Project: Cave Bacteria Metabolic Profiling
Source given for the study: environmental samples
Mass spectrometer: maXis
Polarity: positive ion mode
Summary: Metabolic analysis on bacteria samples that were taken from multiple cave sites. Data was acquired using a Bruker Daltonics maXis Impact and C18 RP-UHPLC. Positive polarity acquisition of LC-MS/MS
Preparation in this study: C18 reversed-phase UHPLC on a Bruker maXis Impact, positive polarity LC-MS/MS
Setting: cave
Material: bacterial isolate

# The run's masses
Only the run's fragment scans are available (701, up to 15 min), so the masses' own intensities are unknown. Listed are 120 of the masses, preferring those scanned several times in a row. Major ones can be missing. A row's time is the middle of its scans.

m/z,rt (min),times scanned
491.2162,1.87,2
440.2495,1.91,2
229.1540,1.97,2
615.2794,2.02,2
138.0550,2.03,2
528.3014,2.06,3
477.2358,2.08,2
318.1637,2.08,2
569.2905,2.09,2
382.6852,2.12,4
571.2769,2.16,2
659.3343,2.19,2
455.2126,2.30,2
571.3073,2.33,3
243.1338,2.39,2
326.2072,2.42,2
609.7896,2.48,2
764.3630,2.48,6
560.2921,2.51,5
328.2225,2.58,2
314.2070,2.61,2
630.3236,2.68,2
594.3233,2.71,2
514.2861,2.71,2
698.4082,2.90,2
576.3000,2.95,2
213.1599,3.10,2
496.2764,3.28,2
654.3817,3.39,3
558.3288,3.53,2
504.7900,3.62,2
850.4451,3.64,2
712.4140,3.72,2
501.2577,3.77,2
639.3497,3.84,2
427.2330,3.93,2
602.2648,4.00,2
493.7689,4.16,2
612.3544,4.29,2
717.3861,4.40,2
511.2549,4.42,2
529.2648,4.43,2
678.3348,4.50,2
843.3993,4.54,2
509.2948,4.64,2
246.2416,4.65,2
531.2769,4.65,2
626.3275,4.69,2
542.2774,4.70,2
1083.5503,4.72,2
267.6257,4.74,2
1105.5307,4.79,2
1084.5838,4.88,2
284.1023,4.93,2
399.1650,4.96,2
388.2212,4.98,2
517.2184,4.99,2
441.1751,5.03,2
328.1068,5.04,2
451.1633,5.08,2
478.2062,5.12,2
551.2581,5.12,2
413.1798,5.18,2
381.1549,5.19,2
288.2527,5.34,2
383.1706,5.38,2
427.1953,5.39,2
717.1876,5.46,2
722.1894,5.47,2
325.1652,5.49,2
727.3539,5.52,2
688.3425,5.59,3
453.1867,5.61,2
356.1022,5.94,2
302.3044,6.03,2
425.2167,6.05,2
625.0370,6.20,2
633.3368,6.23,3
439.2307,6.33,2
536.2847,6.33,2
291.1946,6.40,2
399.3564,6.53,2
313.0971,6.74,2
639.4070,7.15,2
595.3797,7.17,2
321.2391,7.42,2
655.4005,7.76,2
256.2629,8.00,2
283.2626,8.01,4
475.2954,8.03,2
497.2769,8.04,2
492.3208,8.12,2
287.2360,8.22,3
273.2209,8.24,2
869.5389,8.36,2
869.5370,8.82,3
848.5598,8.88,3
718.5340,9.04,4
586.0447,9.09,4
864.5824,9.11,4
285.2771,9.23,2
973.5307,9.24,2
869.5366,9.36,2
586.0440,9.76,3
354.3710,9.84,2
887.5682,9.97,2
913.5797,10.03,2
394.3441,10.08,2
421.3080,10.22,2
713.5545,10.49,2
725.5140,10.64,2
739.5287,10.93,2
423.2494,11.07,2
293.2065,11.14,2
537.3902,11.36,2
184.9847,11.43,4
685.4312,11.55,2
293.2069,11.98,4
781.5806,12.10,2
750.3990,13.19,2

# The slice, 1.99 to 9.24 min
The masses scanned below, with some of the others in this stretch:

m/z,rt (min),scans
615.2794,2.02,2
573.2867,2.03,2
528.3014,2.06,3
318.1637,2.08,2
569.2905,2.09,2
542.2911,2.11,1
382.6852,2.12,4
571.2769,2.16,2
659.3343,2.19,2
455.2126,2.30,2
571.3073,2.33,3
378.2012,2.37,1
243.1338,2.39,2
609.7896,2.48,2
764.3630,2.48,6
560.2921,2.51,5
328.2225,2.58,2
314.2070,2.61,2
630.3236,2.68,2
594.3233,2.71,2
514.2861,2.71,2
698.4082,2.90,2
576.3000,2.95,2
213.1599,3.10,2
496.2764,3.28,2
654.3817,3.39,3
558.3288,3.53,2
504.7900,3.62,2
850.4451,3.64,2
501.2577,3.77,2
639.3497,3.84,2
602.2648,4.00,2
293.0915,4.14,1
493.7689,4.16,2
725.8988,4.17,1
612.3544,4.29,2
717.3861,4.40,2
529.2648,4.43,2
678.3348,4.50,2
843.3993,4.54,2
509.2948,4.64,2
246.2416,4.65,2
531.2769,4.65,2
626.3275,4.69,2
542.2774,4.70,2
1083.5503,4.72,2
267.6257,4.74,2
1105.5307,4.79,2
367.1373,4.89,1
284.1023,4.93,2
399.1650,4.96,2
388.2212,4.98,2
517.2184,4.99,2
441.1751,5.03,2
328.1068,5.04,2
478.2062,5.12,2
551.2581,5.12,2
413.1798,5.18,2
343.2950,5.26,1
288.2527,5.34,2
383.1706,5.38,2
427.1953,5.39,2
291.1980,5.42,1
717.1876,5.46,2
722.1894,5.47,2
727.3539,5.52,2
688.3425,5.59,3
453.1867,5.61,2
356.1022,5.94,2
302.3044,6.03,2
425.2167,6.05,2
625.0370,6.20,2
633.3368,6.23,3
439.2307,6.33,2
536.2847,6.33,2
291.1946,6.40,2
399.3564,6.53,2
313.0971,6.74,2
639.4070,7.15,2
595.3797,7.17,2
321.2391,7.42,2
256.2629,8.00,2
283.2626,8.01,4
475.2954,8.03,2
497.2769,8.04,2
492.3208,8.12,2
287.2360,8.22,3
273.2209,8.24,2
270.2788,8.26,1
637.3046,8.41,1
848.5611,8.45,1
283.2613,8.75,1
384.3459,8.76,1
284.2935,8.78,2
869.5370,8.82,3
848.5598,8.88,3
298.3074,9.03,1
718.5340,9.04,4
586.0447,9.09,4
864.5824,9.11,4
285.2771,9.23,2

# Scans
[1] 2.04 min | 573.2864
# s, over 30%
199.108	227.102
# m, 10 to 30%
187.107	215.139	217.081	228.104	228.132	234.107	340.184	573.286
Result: Likely formula C24H40N6O10 ([M+H]+, ion C24H41N6O10+).
Fragment ions:
187.107: C8H15N2O3+
199.108: C9H15N2O3+
215.139: C10H19N2O3+
234.107: C8H16N3O5+
573.286: precursor

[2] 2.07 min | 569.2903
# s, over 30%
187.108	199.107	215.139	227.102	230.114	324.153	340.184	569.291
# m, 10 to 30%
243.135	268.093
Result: Likely formula C25H40N6O9 ([M+H]+, ion C25H41N6O9+). Class: Polypeptides.
Fragment ions:
187.108: C8H15N2O3+
199.107: C9H15N2O3+
215.139: C10H19N2O3+
230.114: C9H16N3O4+
268.093: C11H14N3O5+
569.291: precursor
Structure candidates for C25H40N6O9 [M+H]+, most likely first:
CCC(C)C(NC(=O)C(CCC(=O)O)NC(=O)C1CCCN1C(=O)C1CCCN1)C(=O)NC(CC(N)=O)C(=O)O (18%)
CC(C)CC(NC(=O)C(CCC(=O)O)NC(=O)C1CCCN1C(=O)C1CCCN1)C(=O)NC(CC(N)=O)C(=O)O (in silico) (4%)
none of these (78%)

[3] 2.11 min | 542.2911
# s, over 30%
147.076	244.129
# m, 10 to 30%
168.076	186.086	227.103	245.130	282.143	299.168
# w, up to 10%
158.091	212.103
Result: Likely formula C23H39N7O8 ([M+H]+, ion C23H40N7O8+). Class: Polypeptides.
Fragment ions:
147.076: C5H11N2O3+
168.076: C7H10N3O2+
212.103: C9H14N3O3+

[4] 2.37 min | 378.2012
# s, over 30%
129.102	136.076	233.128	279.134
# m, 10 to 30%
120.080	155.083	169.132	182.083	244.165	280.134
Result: Likely formula C19H27N3O5 ([M+H]+, ion C19H28N3O5+). Class: Carboxylic acids and derivatives.
Fragment ions:
120.080: C8H10N+
129.102: C6H13N2O+
136.076: C8H10NO+
155.083: C7H11N2O2+
169.132: C9H17N2O+
182.083: C9H12NO3+
233.128: C13H17N2O2+
244.165: C11H22N3O3+
279.134: C14H19N2O4+ (loss of C5H9NO)
280.134: C18H18NO2+
Structure candidates for C19H27N3O5 [M+H]+, most likely first:
Val-Pro-Tyr, CC(C)C(N)C(=O)N1CCCC1C(=O)NC(Cc1ccc(O)cc1)C(=O)O (53%)
none of these (47%)

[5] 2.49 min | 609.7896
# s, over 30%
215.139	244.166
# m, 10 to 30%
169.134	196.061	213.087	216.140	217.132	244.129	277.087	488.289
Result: No confident match or formula.

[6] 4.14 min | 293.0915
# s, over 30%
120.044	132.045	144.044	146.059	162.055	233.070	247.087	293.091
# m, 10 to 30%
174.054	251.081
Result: Likely formula C17H12N2O3 ([M+H]+, ion C17H13N2O3+).
Fragment ions:
120.044: C7H6NO+
132.045: C8H6NO+
144.044: C9H6NO+
146.059: C9H8NO+
162.055: C9H8NO2+
174.054: C10H8NO2+
233.070: C15H9N2O+ (loss of C2H4O2)
247.087: C16H11N2O+ (loss of CH2O2)
251.081: C15H11N2O2+ (loss of C2H2O)
293.091: precursor
Structure candidates, most likely first:
O=C1CC2(O)c3ccccc3N3C(=O)c4ccccc4N1C32 as [M+H]+ (18%)
2-[(2,5-dioxo-1-phenylpyrrolidin-3-yl)amino]benzoic acid, O=C(O)c1ccccc1NC1CC(=O)N(c2ccccc2)C1=O as [M+H-H2O]+ (7%)
3-(1,2-benzoxazol-3-yl)-1-phenylpyrrolidine-2,5-dione, O=C1CC(c2noc3ccccc23)C(=O)N1c1ccccc1 as [M+H]+ (4%)
none of these (71%)

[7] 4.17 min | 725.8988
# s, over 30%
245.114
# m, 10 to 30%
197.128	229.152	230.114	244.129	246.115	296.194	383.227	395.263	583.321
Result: No confident match or formula.

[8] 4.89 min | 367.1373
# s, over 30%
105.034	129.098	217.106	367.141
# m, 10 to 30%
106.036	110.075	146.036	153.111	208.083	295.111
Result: No annotation.

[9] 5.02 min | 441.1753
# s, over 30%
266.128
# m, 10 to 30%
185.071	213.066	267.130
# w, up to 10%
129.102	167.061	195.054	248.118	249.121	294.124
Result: Likely formula C22H24N4O6 ([M+H]+, ion C22H25N4O6+). Class: Carboxylic acids and derivatives.
Fragment ions:
129.102: C6H13N2O+
167.061: C11H7N2+
185.071: C11H9N2O+
195.054: C12H7N2O+
213.066: C12H9N2O2+
248.118: C16H14N3+
266.128: C16H16N3O+
294.124: C17H16N3O2+
Structure candidates for C22H24N4O6 [M+H]+, most likely first:
CC(C)C(NC(=O)c1cc2c(cn1)[nH]c1ccccc12)C(=O)NC(CCC(=O)O)C(=O)O (in silico) (22%)
none of these (78%)

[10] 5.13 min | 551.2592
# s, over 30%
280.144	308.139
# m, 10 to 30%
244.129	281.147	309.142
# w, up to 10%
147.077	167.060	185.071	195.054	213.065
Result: Likely formula C28H34N6O6 ([M+H]+, ion C28H35N6O6+). Class: Carboxylic acids and derivatives.
Fragment ions:
147.077: C5H11N2O3+
185.071: C11H9N2O+
213.065: C12H9N2O2+
244.129: C10H18N3O4+

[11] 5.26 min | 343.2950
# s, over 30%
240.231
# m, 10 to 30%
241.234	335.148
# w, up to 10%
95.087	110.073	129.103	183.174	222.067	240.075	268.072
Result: Ion formula C19H39N2O3+; adduct and structure open. Class: Carboxylic acids and derivatives.
Fragment ions:
95.087: C7H11+
129.103: C6H13N2O+
183.174: C12H23O+
240.231: C15H30NO+

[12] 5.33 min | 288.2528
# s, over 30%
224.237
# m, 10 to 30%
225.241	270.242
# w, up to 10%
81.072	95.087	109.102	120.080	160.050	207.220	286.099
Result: Likely formula C16H33NO3 ([M+H]+, ion C16H34NO3+).
Fragment ions:
81.072: C6H9+
95.087: C7H11+
109.102: C8H13+
224.237: C15H30N+ (loss of CH2O2 + H2O)
270.242: C16H32NO2+ (loss of H2O)
Structure candidates for C16H33NO3 [M+H]+, most likely first:
CCCCCCCCCCCCCC(O)C(N)C(=O)O (in silico) (8%)
NC(CCCCCCCCCCCCCCO)C(=O)O (in silico) (5%)
none of these (87%)

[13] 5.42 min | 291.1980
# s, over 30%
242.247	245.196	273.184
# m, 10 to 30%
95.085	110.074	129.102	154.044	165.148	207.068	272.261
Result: Not annotated.

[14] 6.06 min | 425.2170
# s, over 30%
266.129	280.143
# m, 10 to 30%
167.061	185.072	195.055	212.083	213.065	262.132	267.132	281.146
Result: Likely formula C23H28N4O4 ([M+H]+, ion C23H29N4O4+). Class: Carboxylic acids and derivatives.
Fragment ions:
167.061: C11H7N2+
185.072: C11H9N2O+
195.055: C12H7N2O+
212.083: C12H10N3O+
213.065: C12H9N2O2+
262.132: C17H16N3+
266.129: C16H16N3O+
280.143: C17H18N3O+
Structure candidates for C23H28N4O4 [M+H]+, most likely first:
CC(C)CC(NC(=O)c1cc2c(cn1)[nH]c1ccccc12)C(=O)NC(C(=O)O)C(C)C (22%)
CCC(C)C(NC(=O)c1cc2c(cn1)[nH]c1ccccc12)C(=O)NC(C(=O)O)C(C)C (19%)
none of these (59%)

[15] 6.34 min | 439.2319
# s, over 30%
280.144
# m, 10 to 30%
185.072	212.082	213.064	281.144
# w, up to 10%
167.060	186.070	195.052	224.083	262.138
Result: Likely formula C24H30N4O4 ([M+H]+, ion C24H31N4O4+).
Fragment ions:
167.060: C11H7N2+
185.072: C11H9N2O+
195.052: C7H7N4O3+
212.082: C12H10N3O+
224.083: C13H10N3O+
280.144: C17H18N3O+

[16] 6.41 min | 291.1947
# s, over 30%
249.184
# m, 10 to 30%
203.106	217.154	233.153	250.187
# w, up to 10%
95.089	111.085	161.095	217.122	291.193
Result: Ion formula C18H27O3+; adduct and structure open.
Fragment ions:
161.095: C11H13O+
203.106: C13H15O2+ (loss of C5H12O)
217.122: C14H17O2+ (loss of C4H10O)
233.153: C15H21O2+ (loss of C3H6O)
249.184: C16H25O2+ (loss of C2H2O)
291.193: precursor

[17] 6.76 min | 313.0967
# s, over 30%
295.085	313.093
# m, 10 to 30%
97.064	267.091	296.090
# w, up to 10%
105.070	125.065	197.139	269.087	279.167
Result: Precursor loses H2O to 295.085, CH2O2 to 267.091.

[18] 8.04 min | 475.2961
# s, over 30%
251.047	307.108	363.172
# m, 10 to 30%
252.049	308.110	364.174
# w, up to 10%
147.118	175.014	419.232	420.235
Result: Tentatively bis(2,4-ditert-butylphenyl) hydrogen phosphate, CC(C)(C)c1ccc(OP(=O)(O)Oc2ccc(C(C)(C)C)cc2C(C)(C)C)c(C(C)(C)C)c1 (C28H43O4P, [M+H]+). Class: Organic phosphoric acids and derivatives.
Fragment ions:
307.108: C16H20O4P+
363.172: C20H28O4P+
419.232: C24H36O4P+ (loss of C4H8)
Structure candidates for C28H43O4P [M+H]+, most likely first:
bis(2,4-ditert-butylphenyl) hydrogen phosphate, CC(C)(C)c1ccc(OP(=O)(O)Oc2ccc(C(C)(C)C)cc2C(C)(C)C)c(C(C)(C)C)c1 (57%)
none of these (43%)

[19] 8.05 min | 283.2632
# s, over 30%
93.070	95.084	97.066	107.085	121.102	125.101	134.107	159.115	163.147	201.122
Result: Best ion formula, uncertain: C18H35O2+. Some main peaks are unassigned, so the spectrum may be mixed.

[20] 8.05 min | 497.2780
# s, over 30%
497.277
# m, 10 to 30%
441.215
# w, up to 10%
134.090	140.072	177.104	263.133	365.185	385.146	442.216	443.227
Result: Appears at about the same time as scan 18, and together they fit one molecule, C28H43O4P, as [M+H]+ there and [M+Na]+ here. The ion is then C28H43NaO4P+.

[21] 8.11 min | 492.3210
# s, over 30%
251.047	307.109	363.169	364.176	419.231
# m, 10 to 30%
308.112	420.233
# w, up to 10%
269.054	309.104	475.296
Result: Tentatively bis(2,4-ditert-butylphenyl) hydrogen phosphate, CC(C)(C)c1ccc(OP(=O)(O)Oc2ccc(C(C)(C)C)cc2C(C)(C)C)c(C(C)(C)C)c1 (C28H43O4P, [M+NH4]+). Class: Organic phosphoric acids and derivatives.
Fragment ions:
307.109: C16H20O4P+
363.169: C20H28O4P+
419.231: C24H36O4P+ (loss of C4H11N)
475.296: C28H44O4P+ (loss of NH3)
Structure candidates for C28H43O4P [M+NH4]+, most likely first:
bis(2,4-ditert-butylphenyl) hydrogen phosphate, CC(C)(C)c1ccc(OP(=O)(O)Oc2ccc(C(C)(C)C)cc2C(C)(C)C)c(C(C)(C)C)c1 (60%)
bis(2,6-ditert-butylphenyl) hydrogen phosphate, CC(C)(C)c1cccc(C(C)(C)C)c1OP(=O)(O)Oc1c(C(C)(C)C)cccc1C(C)(C)C (4%)
bis(3,5-ditert-butylphenyl) hydrogen phosphate, CC(C)(C)c1cc(OP(=O)(O)Oc2cc(C(C)(C)C)cc(C(C)(C)C)c2)cc(C(C)(C)C)c1 (3%)
none of these (33%)

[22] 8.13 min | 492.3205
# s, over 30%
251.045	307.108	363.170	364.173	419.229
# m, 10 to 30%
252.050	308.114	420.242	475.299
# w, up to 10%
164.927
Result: Tentatively bis(2,4-ditert-butylphenyl) hydrogen phosphate, CC(C)(C)c1ccc(OP(=O)(O)Oc2ccc(C(C)(C)C)cc2C(C)(C)C)c(C(C)(C)C)c1 (C28H43O4P, [M+NH4]+).
Fragment ions:
251.045: C12H12O4P+
307.108: C16H20O4P+
363.170: C20H28O4P+
475.299: C28H44O4P+ (loss of NH3)
Structure candidates for C28H43O4P [M+NH4]+, most likely first:
bis(2,4-ditert-butylphenyl) hydrogen phosphate, CC(C)(C)c1ccc(OP(=O)(O)Oc2ccc(C(C)(C)C)cc2C(C)(C)C)c(C(C)(C)C)c1 (60%)
bis(2,6-ditert-butylphenyl) hydrogen phosphate, CC(C)(C)c1cccc(C(C)(C)C)c1OP(=O)(O)Oc1c(C(C)(C)C)cccc1C(C)(C)C (4%)
bis(3,5-ditert-butylphenyl) hydrogen phosphate, CC(C)(C)c1cc(OP(=O)(O)Oc2cc(C(C)(C)C)cc(C(C)(C)C)c2)cc(C(C)(C)C)c1 (3%)
none of these (33%)

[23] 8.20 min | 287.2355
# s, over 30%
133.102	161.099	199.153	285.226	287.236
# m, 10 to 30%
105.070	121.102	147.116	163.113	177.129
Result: Best ion formula, uncertain: C20H31O+.
Fragment ions:
105.070: C8H9+
121.102: C9H13+
133.102: C10H13+
147.116: C11H15+
163.113: C11H15O+
177.129: C12H17O+
287.236: precursor

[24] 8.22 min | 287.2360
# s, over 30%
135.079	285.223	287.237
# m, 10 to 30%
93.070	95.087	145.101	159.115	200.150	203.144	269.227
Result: Ion formula C20H31O+; adduct and structure open.

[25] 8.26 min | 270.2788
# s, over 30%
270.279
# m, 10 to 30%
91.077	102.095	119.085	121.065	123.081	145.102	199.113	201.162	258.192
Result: Ion formula C17H36NO+; adduct and structure open. A better scan would help confirm this. Some main peaks are unassigned, so the spectrum may be mixed.

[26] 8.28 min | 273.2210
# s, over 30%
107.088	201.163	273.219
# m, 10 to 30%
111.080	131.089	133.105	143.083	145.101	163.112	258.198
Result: Ion formula C19H29O+; adduct and structure open.

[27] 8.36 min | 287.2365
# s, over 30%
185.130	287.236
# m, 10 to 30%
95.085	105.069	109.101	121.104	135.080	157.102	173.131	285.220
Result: Likely formula C20H30O ([M+H]+, ion C20H31O+).
Fragment ions:
95.085: C7H11+
105.069: C8H9+
109.101: C8H13+
135.080: C9H11O+
157.102: C12H13+
173.131: C13H17+
287.236: precursor

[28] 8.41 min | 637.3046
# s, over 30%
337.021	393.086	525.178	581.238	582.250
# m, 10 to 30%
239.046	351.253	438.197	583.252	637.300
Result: Best ion formula, uncertain: C33H51O8P2+.
Fragment ions:
351.253: C21H35O4+
393.086: C15H23O8P2+
525.178: C25H35O8P2+
581.238: C29H43O8P2+ (loss of C4H8)
637.300: precursor
Structure candidates for C33H50O8P2 [M+H]+, most likely first:
CC(C)(C)c1ccc(OP2(=O)OCC3(CO2)COP(=O)(Oc2ccc(C(C)(C)C)cc2C(C)(C)C)OC3)c(C(C)(C)C)c1 (47%)
none of these (53%)

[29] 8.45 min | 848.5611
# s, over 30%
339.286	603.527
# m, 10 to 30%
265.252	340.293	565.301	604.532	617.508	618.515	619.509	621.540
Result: No annotation.

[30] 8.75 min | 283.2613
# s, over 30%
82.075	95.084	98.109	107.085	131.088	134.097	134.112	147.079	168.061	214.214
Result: Best ion formula, uncertain: C18H35O2+. A better scan would help confirm this. Some main peaks are unassigned, so the spectrum may be mixed.

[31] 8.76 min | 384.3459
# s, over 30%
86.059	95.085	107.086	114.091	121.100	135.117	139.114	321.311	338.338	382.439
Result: Best ion formula, uncertain: C23H46NO3+.
Fragment ions:
86.059: C4H8NO+
95.085: C7H11+
107.086: C8H11+
114.091: C6H12NO+
121.100: C9H13+
135.117: C10H15+
338.338: C22H44NO+ (loss of CH2O2)

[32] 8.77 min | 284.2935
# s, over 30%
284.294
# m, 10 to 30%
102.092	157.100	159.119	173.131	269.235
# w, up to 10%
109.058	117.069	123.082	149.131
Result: Best ion formula, uncertain: C18H38NO+. A better scan would help confirm this.

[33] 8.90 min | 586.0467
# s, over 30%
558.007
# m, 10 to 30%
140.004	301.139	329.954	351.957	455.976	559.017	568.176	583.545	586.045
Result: Ranked ion formulas (unconfirmed): C15H23N3NaO16P2+, score 0.11.

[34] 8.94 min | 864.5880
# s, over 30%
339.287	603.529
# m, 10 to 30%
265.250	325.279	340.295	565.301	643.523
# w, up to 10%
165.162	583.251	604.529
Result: SQDG 18:1_18:1, C45H82O12S, [M+NH4]+; sulfoquinovosyldiacylglycerol by its class-specific fragments.
Fragment ions:
339.287: C21H39O3+
565.301: C27H49O10S+
603.529: C39H71O4+

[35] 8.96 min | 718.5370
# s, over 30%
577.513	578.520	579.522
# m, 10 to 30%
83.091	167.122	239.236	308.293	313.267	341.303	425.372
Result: PE 34:1, C39H76NO8P, [M+H]+; phosphatidylethanolamine by its class-specific fragments. Sum composition; the individual chains are not resolved.
Fragment ions:
239.236: C16H31O+
308.293: C20H38NO+
341.303: C21H41O3+

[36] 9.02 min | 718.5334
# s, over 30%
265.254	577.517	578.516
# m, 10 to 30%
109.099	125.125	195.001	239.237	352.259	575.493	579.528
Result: Likely the lipid PE 34:1 (C39H76NO8P, [M+H]+).
Fragment ions:
239.237: C16H31O+
265.254: C18H33O+
352.259: C17H39NO4P+
577.517: C37H69O4+
578.516: C36H68NO4+

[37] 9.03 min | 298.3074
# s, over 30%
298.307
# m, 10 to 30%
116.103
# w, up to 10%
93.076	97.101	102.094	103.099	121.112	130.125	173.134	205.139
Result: Best ion formula, uncertain: C19H40NO+. A better scan would help confirm this.

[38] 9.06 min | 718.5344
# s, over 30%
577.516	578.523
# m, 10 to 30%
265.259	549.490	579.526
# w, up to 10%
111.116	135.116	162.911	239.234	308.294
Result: [M+H]+ of PE 34:1, C39H76NO8P (rule-based lipid annotation).
Fragment ions:
111.116: C8H15+
135.116: C10H15+
308.294: C20H38NO+
549.490: C35H65O4+
577.516: C37H69O4+
578.523: C33H73NO4P+

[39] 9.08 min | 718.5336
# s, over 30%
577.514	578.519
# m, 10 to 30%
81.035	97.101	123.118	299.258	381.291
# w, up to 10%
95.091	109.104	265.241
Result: Best ion formula, uncertain: C39H77NO8P+.
Fragment ions:
81.035: C5H5O+
97.101: C7H13+
123.118: C9H15+
299.258: C18H35O3+

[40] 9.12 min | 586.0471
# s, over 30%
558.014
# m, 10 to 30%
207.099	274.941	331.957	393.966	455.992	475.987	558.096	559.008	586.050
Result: Precursor loses C2H4 to 558.014.

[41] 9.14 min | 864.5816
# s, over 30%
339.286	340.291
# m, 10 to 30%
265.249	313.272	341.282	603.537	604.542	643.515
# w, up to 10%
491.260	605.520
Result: sulfoquinovosyldiacylglycerol; SQDG 18:1_18:1; C45H82O12S; [M+NH4]+. Double-bond positions are not determined.
Fragment ions:
313.272: C19H37O3+
339.286: C21H39O3+
341.282: C24H37O+
604.542: C42H70NO+
643.515: C37H71O8+

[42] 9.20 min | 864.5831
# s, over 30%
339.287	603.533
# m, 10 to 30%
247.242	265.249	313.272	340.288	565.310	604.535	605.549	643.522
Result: SQDG 18:1_18:1, C45H82O12S, [M+NH4]+; sulfoquinovosyldiacylglycerol by its class-specific fragments.
Fragment ions:
247.242: C18H31+
313.272: C19H37O3+
339.287: C21H39O3+
605.549: C39H73O4+

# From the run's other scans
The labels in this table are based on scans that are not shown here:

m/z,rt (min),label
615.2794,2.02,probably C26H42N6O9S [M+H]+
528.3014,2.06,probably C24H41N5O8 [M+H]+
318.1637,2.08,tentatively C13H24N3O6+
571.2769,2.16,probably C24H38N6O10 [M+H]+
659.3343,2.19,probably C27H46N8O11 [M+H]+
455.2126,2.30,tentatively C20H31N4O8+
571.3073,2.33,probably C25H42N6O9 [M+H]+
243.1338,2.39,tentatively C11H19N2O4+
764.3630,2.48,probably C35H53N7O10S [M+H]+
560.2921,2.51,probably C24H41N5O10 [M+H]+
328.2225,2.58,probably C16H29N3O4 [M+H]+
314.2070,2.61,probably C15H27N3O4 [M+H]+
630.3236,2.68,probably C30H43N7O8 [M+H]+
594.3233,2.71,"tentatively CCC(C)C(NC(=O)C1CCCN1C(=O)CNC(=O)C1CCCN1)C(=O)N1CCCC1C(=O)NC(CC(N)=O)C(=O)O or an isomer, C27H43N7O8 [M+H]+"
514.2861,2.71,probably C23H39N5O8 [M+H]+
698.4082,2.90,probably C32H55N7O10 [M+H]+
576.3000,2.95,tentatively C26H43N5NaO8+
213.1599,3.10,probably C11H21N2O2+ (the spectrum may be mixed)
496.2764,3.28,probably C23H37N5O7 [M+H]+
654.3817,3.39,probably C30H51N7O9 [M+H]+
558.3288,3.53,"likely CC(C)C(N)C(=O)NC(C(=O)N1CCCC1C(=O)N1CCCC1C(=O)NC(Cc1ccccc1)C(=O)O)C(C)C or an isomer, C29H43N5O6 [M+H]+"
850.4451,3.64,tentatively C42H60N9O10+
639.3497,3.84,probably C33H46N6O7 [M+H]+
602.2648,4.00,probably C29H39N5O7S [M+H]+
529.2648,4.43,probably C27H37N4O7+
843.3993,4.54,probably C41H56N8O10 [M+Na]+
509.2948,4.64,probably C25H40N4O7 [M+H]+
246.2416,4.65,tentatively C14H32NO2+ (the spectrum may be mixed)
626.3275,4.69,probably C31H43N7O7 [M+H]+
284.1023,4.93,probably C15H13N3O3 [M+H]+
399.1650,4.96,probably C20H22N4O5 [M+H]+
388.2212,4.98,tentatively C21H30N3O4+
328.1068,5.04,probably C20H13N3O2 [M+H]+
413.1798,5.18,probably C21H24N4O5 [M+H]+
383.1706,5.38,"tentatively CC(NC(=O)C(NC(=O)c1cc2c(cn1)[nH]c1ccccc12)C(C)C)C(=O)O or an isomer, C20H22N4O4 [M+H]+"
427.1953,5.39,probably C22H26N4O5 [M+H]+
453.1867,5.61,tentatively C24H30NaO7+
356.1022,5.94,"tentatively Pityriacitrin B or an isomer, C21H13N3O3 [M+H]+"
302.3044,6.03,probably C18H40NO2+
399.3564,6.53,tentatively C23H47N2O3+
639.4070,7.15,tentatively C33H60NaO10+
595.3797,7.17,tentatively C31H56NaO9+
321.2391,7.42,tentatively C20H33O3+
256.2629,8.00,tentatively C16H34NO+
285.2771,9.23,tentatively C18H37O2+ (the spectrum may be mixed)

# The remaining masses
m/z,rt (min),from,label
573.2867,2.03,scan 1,probably C24H40N6O10 [M+H]+
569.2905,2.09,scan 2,probably C25H40N6O9 [M+H]+
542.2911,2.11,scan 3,probably C23H39N7O8 [M+H]+
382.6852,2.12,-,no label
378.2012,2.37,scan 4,probably C19H27N3O5 [M+H]+
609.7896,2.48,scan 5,no label
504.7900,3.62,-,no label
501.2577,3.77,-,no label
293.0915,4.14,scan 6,probably C17H12N2O3 [M+H]+
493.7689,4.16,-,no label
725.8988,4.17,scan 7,no label
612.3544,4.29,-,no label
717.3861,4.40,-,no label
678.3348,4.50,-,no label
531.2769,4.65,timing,probably [M+Na]+ of the molecule that gives 509.2948 (C25H40N4O7)
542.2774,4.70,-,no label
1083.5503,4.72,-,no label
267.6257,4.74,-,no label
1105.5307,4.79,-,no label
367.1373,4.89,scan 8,no label
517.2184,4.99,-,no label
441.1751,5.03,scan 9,probably C22H24N4O6 [M+H]+
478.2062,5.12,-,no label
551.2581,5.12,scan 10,probably C28H34N6O6 [M+H]+
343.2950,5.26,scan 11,C19H39N2O3+
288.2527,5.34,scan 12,probably C16H33NO3 [M+H]+
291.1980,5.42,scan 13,no label
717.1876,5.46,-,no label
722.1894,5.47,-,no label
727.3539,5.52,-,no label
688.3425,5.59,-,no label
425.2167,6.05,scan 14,probably C23H28N4O4 [M+H]+
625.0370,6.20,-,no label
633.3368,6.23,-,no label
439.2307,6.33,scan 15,probably C24H30N4O4 [M+H]+
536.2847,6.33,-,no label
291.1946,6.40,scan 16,C18H27O3+
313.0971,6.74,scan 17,no label
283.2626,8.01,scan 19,tentatively C18H35O2+ (the spectrum may be mixed)
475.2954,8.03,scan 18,"tentatively bis(2,4-ditert-butylphenyl) hydrogen phosphate, C28H43O4P [M+H]+, usually a lab contaminant"
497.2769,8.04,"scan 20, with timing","probably [M+Na]+ of the molecule that gives 475.2954 (C28H43O4P), usually a lab contaminant"
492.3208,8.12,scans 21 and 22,"tentatively bis(2,4-ditert-butylphenyl) hydrogen phosphate, C28H43O4P [M+NH4]+, usually a lab contaminant"
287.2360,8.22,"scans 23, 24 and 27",probably C20H30O [M+H]+
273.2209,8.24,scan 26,probably C19H29O+
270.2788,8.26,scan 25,probably C17H36NO+ (the spectrum may be mixed)
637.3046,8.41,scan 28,tentatively C33H51O8P2+
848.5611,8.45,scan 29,no label
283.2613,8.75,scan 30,tentatively C18H35O2+ (the spectrum may be mixed)
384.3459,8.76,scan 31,tentatively C23H46NO3+
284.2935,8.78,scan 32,tentatively C18H38NO+
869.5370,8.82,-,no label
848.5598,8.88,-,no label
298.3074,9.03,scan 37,tentatively C19H40NO+
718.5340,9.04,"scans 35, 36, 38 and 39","PE 34:1, C39H76NO8P [M+H]+"
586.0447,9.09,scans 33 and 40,no label
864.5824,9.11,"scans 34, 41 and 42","SQDG 18:1_18:1, C45H82O12S [M+NH4]+"

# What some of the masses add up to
- At 4.64 min, 2 masses probably come from one molecule, C25H40N4O7: 509.2948 [M+H]+ and 531.2769 [M+Na]+.
- At 8.03 min, 2 masses probably come from one molecule, tentatively bis(2,4-ditert-butylphenyl) hydrogen phosphate (C28H43O4P), usually a lab contaminant: 475.2954 [M+H]+ and 497.2769 [M+Na]+.